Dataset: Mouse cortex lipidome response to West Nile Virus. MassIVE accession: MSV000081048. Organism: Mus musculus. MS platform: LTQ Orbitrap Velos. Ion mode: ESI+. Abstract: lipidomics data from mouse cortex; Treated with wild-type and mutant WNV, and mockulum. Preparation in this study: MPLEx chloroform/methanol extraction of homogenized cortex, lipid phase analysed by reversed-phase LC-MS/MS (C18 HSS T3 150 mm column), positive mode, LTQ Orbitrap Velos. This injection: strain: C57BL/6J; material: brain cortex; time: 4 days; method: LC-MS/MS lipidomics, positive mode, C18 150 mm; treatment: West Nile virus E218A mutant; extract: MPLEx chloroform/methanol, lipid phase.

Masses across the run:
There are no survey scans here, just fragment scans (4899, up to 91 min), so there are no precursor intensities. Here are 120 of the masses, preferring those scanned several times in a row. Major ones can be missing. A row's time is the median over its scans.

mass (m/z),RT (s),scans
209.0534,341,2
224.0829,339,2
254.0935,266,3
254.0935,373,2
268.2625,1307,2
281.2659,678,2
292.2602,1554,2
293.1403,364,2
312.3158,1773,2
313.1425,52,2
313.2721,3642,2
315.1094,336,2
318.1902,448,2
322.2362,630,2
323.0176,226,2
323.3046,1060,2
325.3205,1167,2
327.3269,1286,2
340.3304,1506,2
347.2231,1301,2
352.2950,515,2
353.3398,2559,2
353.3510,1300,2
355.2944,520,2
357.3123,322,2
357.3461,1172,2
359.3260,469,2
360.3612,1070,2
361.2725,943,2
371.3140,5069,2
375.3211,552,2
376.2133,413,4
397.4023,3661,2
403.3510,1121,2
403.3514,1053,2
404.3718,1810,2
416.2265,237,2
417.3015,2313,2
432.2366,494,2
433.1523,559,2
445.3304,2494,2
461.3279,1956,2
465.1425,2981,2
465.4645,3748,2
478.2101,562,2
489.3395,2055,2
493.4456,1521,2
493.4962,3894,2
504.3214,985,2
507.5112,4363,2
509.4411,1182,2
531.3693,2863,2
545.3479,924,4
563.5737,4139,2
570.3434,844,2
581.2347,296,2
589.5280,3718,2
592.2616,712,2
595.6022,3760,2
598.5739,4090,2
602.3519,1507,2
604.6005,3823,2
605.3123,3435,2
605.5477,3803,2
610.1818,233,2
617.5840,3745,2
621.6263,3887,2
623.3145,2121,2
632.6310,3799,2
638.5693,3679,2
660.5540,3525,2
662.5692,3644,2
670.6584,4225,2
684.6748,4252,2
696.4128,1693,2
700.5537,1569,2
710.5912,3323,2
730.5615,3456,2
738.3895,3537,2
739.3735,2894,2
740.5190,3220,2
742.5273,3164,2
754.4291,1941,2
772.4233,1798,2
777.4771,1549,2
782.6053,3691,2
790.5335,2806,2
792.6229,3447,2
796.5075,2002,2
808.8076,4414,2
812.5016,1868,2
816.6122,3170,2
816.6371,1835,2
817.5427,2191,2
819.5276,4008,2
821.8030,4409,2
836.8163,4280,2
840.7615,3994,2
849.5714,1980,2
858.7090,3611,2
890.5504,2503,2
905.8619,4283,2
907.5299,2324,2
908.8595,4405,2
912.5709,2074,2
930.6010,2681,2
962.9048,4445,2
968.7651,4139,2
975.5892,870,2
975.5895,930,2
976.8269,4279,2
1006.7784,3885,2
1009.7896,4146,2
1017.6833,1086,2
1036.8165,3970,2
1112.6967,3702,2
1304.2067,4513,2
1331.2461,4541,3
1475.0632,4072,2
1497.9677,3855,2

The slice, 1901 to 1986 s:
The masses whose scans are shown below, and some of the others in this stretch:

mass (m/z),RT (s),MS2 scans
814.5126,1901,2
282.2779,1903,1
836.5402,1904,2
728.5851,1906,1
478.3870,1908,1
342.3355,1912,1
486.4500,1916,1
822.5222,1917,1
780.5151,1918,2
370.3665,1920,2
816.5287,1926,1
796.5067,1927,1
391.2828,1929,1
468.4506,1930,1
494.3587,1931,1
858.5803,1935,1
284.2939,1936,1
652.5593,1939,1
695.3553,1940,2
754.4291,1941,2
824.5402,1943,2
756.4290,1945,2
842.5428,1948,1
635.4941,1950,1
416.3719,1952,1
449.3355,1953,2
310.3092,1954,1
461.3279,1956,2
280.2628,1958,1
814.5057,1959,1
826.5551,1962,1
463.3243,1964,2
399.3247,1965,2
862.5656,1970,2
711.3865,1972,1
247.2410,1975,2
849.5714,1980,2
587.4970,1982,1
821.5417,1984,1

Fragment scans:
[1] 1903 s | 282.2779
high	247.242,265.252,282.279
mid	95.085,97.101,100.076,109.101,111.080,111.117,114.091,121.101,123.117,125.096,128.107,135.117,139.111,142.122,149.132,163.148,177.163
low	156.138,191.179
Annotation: Tentatively the lipid FA 18:1 amide (C18H35NO, [M+H]+).
Assigned peaks:
  95.085: C7H11+
  97.101: C7H13+
  100.076: C5H10NO+
  109.101: C8H13+
  111.080: C7H11O+
  111.117: C8H15+
  114.091: C6H12NO+
  121.101: C9H13+
  123.117: C9H15+
  125.096: C8H13O+
  128.107: C7H14NO+
  135.117: C10H15+
  139.111: C9H15O+
  142.122: C8H16NO+
  149.132: C11H17+
  156.138: C9H18NO+
  247.242: C18H31+
  265.252: C18H33O+
  282.279: precursor

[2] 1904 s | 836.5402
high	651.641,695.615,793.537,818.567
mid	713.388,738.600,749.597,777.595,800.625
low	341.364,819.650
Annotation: Best ion formula, uncertain: C46H79NO10P+. Much of the strong signal is not assigned to this ion.

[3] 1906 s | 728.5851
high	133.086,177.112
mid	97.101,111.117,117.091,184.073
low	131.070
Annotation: Tentatively CCCCCCCCCCCCCCCCCCOCCOCCOCCOCCOCCOCCOCCOCCOCCOCCO or a related isomer (C38H78O11, [M+NH4]+). Likely class: Organooxygen compounds.
Assigned peaks:
  97.101: C7H13+
  111.117: C8H15+
  117.091: C6H13O2+
  131.070: C6H11O3+

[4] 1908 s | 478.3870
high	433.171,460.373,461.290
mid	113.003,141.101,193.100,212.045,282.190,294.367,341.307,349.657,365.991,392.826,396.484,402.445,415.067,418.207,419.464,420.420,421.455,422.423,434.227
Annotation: Best ion formula, uncertain: C29H52NO4+.

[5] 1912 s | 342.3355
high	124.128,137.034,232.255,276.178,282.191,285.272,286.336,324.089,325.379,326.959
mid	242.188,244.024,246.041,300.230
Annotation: Best ion formula, uncertain: C21H44NO2+. This scan alone may not settle the call.

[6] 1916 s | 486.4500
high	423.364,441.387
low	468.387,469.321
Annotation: Best ion formula, uncertain: C29H60NO4+. This scan alone may not settle the call. Much of the strong signal is not assigned to this ion.

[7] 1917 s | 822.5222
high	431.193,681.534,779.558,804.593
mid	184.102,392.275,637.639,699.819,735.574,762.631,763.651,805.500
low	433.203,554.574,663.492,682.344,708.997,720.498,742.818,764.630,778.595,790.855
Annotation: Best ion formula, uncertain: C45H77NO10P+. This scan alone may not settle the call.

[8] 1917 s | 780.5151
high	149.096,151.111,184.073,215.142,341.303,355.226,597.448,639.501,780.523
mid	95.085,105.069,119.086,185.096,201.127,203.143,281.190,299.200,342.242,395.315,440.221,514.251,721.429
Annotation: Best ion formula, uncertain: C43H75NO9P+.
Assigned peaks:
  95.085: C7H11+
  105.069: C8H9+
  119.086: C9H11+
  149.096: C10H13O+
  151.111: C10H15O+
  184.073: C5H15NO4P+
  185.096: C13H13O+
  201.127: C14H17O+
  203.143: C14H19O+
  215.142: C15H19O+
  281.190: C20H25O+
  299.200: C20H27O2+
  341.303: C21H41O3+
  342.242: C22H32NO2+
  355.226: C23H31O3+
  395.315: C24H43O4+
  780.523: precursor

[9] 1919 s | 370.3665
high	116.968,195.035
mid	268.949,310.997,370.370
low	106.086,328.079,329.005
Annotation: Best ion formula, uncertain: C23H48NO2+. This scan alone may not settle the call. Much of the strong signal is not assigned to this ion.

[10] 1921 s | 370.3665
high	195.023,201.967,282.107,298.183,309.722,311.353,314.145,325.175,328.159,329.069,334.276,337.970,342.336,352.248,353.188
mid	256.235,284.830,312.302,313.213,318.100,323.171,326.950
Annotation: Best ion formula, uncertain: C23H48NO2+. Much of the strong signal is not assigned to this ion.

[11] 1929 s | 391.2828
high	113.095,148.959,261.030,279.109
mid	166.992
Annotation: Ion C24H39O4+, likely [M+H]+ of C24H38O4; structure open. Much of the strong signal is not assigned to this ion.

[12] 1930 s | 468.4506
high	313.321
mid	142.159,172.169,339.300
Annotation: Best ion formula, uncertain: C28H58N3O2+. Likely class: Carboxylic acids and derivatives.
Assigned peaks:
  142.159: C9H20N+
  172.169: C10H22NO+
  313.321: C19H41N2O+
  339.300: C20H39N2O2+

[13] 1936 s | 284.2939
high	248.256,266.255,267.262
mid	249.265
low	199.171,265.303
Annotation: Best ion formula, uncertain: C18H38NO+. Much of the strong signal is not assigned to this ion.

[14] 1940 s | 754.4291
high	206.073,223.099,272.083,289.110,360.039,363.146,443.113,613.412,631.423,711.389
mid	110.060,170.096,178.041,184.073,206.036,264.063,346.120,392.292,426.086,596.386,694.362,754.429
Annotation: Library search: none. No formula scored well. Neutral losses: C2H8NO4P to 613.412. By mass alone: 170.096 C12H12N+, 110.060 C6H8NO+.

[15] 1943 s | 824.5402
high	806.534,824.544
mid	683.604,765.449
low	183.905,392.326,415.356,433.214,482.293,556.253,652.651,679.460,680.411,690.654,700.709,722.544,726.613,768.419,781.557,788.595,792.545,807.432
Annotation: The ion is C45H79NO10P+. Likely class: Glycerophospholipids. This scan alone may not settle the call.
Assigned peaks:
  415.356: C28H47O2+
  806.534: C45H77NO9P+
  824.544: precursor

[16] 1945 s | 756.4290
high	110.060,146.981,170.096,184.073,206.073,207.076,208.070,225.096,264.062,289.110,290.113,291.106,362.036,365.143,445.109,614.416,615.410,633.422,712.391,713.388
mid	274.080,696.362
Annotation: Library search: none. Tentative formulas, best first: C39H64N3NaO8P+ 0.41. Neutral losses: C2H8NO4P to 615.410. By mass alone: 170.096 C12H12N+, 110.060 C6H8NO+.

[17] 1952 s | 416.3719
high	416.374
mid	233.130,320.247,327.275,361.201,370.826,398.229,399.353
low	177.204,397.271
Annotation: Best ion formula, uncertain: C24H50NO4+.

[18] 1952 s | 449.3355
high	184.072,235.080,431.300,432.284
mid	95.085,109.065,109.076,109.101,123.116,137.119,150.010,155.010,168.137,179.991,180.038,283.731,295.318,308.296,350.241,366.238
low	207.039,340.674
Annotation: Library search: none. No formula scored well. By mass alone: 123.116 C9H15+, 109.101 C8H13+, 109.076 C6H9N2+, 109.065 C7H9O+, 95.085 C7H11+.

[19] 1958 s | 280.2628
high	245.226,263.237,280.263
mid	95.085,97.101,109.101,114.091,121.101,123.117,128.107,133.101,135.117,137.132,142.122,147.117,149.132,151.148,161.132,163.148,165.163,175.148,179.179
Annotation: Tentatively the lipid FA 18:2 amide (C18H33NO, [M+H]+).
Assigned peaks:
  95.085: C7H11+
  97.101: C7H13+
  109.101: C8H13+
  114.091: C6H12NO+
  121.101: C9H13+
  123.117: C9H15+
  128.107: C7H14NO+
  133.101: C10H13+
  135.117: C10H15+
  137.132: C10H17+
  142.122: C8H16NO+
  147.117: C11H15+
  149.132: C11H17+
  151.148: C11H19+
  163.148: C12H19+
  165.163: C12H21+
  179.179: C13H23+
  245.226: C18H29+
  263.237: C18H31O+
  280.263: precursor

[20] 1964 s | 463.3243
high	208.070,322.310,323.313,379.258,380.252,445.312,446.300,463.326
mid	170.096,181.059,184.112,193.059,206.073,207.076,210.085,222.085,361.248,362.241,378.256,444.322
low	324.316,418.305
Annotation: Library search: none. Tentative formulas, best first: C23H44N4NaO4+ 0.38. Neutral losses: NH3 to 446.300. By mass alone: 170.096 C12H12N+.

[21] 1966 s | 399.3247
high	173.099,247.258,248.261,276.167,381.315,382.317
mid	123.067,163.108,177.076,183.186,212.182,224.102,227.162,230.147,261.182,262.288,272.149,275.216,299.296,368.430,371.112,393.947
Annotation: The ion is C27H43O2+. This scan alone may not settle the call.

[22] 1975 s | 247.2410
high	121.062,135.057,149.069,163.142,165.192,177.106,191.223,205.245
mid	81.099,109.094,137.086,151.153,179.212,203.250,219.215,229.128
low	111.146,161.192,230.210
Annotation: The ion is C18H31+. This scan alone may not settle the call. Much of the strong signal is not assigned to this ion.

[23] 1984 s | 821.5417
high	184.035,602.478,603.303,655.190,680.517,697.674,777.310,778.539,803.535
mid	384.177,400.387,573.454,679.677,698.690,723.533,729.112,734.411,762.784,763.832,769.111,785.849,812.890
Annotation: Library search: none. No formula scored well. Neutral losses: H2O to 803.535, HNCO to 778.539.

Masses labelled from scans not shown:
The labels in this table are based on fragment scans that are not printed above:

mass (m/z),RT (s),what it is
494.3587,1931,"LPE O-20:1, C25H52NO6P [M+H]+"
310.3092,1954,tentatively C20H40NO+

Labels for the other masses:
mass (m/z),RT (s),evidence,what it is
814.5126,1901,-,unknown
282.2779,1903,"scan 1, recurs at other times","tentatively FA 18:1 amide, C18H35NO [M+H]+, usually a lab contaminant (perhaps background, or a peak's tail)"
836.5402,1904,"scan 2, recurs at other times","tentatively C46H79NO10P+ (the spectrum may be mixed) (perhaps background, or a peak's tail)"
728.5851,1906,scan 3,"tentatively CCCCCCCCCCCCCCCCCCOCCOCCOCCOCCOCCOCCOCCOCCOCCOCCO or an isomer, C38H78O11 [M+NH4]+, usually a lab contaminant"
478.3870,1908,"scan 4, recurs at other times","tentatively C29H52NO4+ (perhaps background, or a peak's tail)"
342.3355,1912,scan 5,tentatively C21H44NO2+
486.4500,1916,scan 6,tentatively C29H60NO4+ (the spectrum may be mixed)
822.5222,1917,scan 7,tentatively C45H77NO10P+
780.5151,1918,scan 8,tentatively C43H75NO9P+
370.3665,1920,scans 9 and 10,tentatively C23H48NO2+ (the spectrum may be mixed)
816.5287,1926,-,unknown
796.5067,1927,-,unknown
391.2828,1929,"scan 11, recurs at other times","probably C24H38O4 [M+H]+ (the spectrum may be mixed) (perhaps background, or a peak's tail)"
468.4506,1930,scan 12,tentatively C28H58N3O2+
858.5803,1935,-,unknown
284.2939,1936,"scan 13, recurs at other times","tentatively C18H38NO+ (the spectrum may be mixed) (perhaps background, or a peak's tail)"
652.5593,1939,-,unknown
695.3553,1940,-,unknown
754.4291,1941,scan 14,unknown
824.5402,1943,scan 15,probably C45H79NO10P+
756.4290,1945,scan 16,unknown
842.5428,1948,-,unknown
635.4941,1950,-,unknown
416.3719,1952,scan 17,tentatively C24H50NO4+
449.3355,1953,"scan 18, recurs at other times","unknown (perhaps background, or a peak's tail)"
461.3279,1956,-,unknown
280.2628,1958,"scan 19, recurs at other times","tentatively FA 18:2 amide, C18H33NO [M+H]+ (perhaps background, or a peak's tail)"
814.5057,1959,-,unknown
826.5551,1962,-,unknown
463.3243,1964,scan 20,unknown
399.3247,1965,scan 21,probably C27H43O2+
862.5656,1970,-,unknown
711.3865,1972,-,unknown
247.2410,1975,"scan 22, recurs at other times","probably C18H31+ (the spectrum may be mixed) (perhaps background, or a peak's tail)"
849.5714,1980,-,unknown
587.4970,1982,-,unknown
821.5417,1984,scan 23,unknown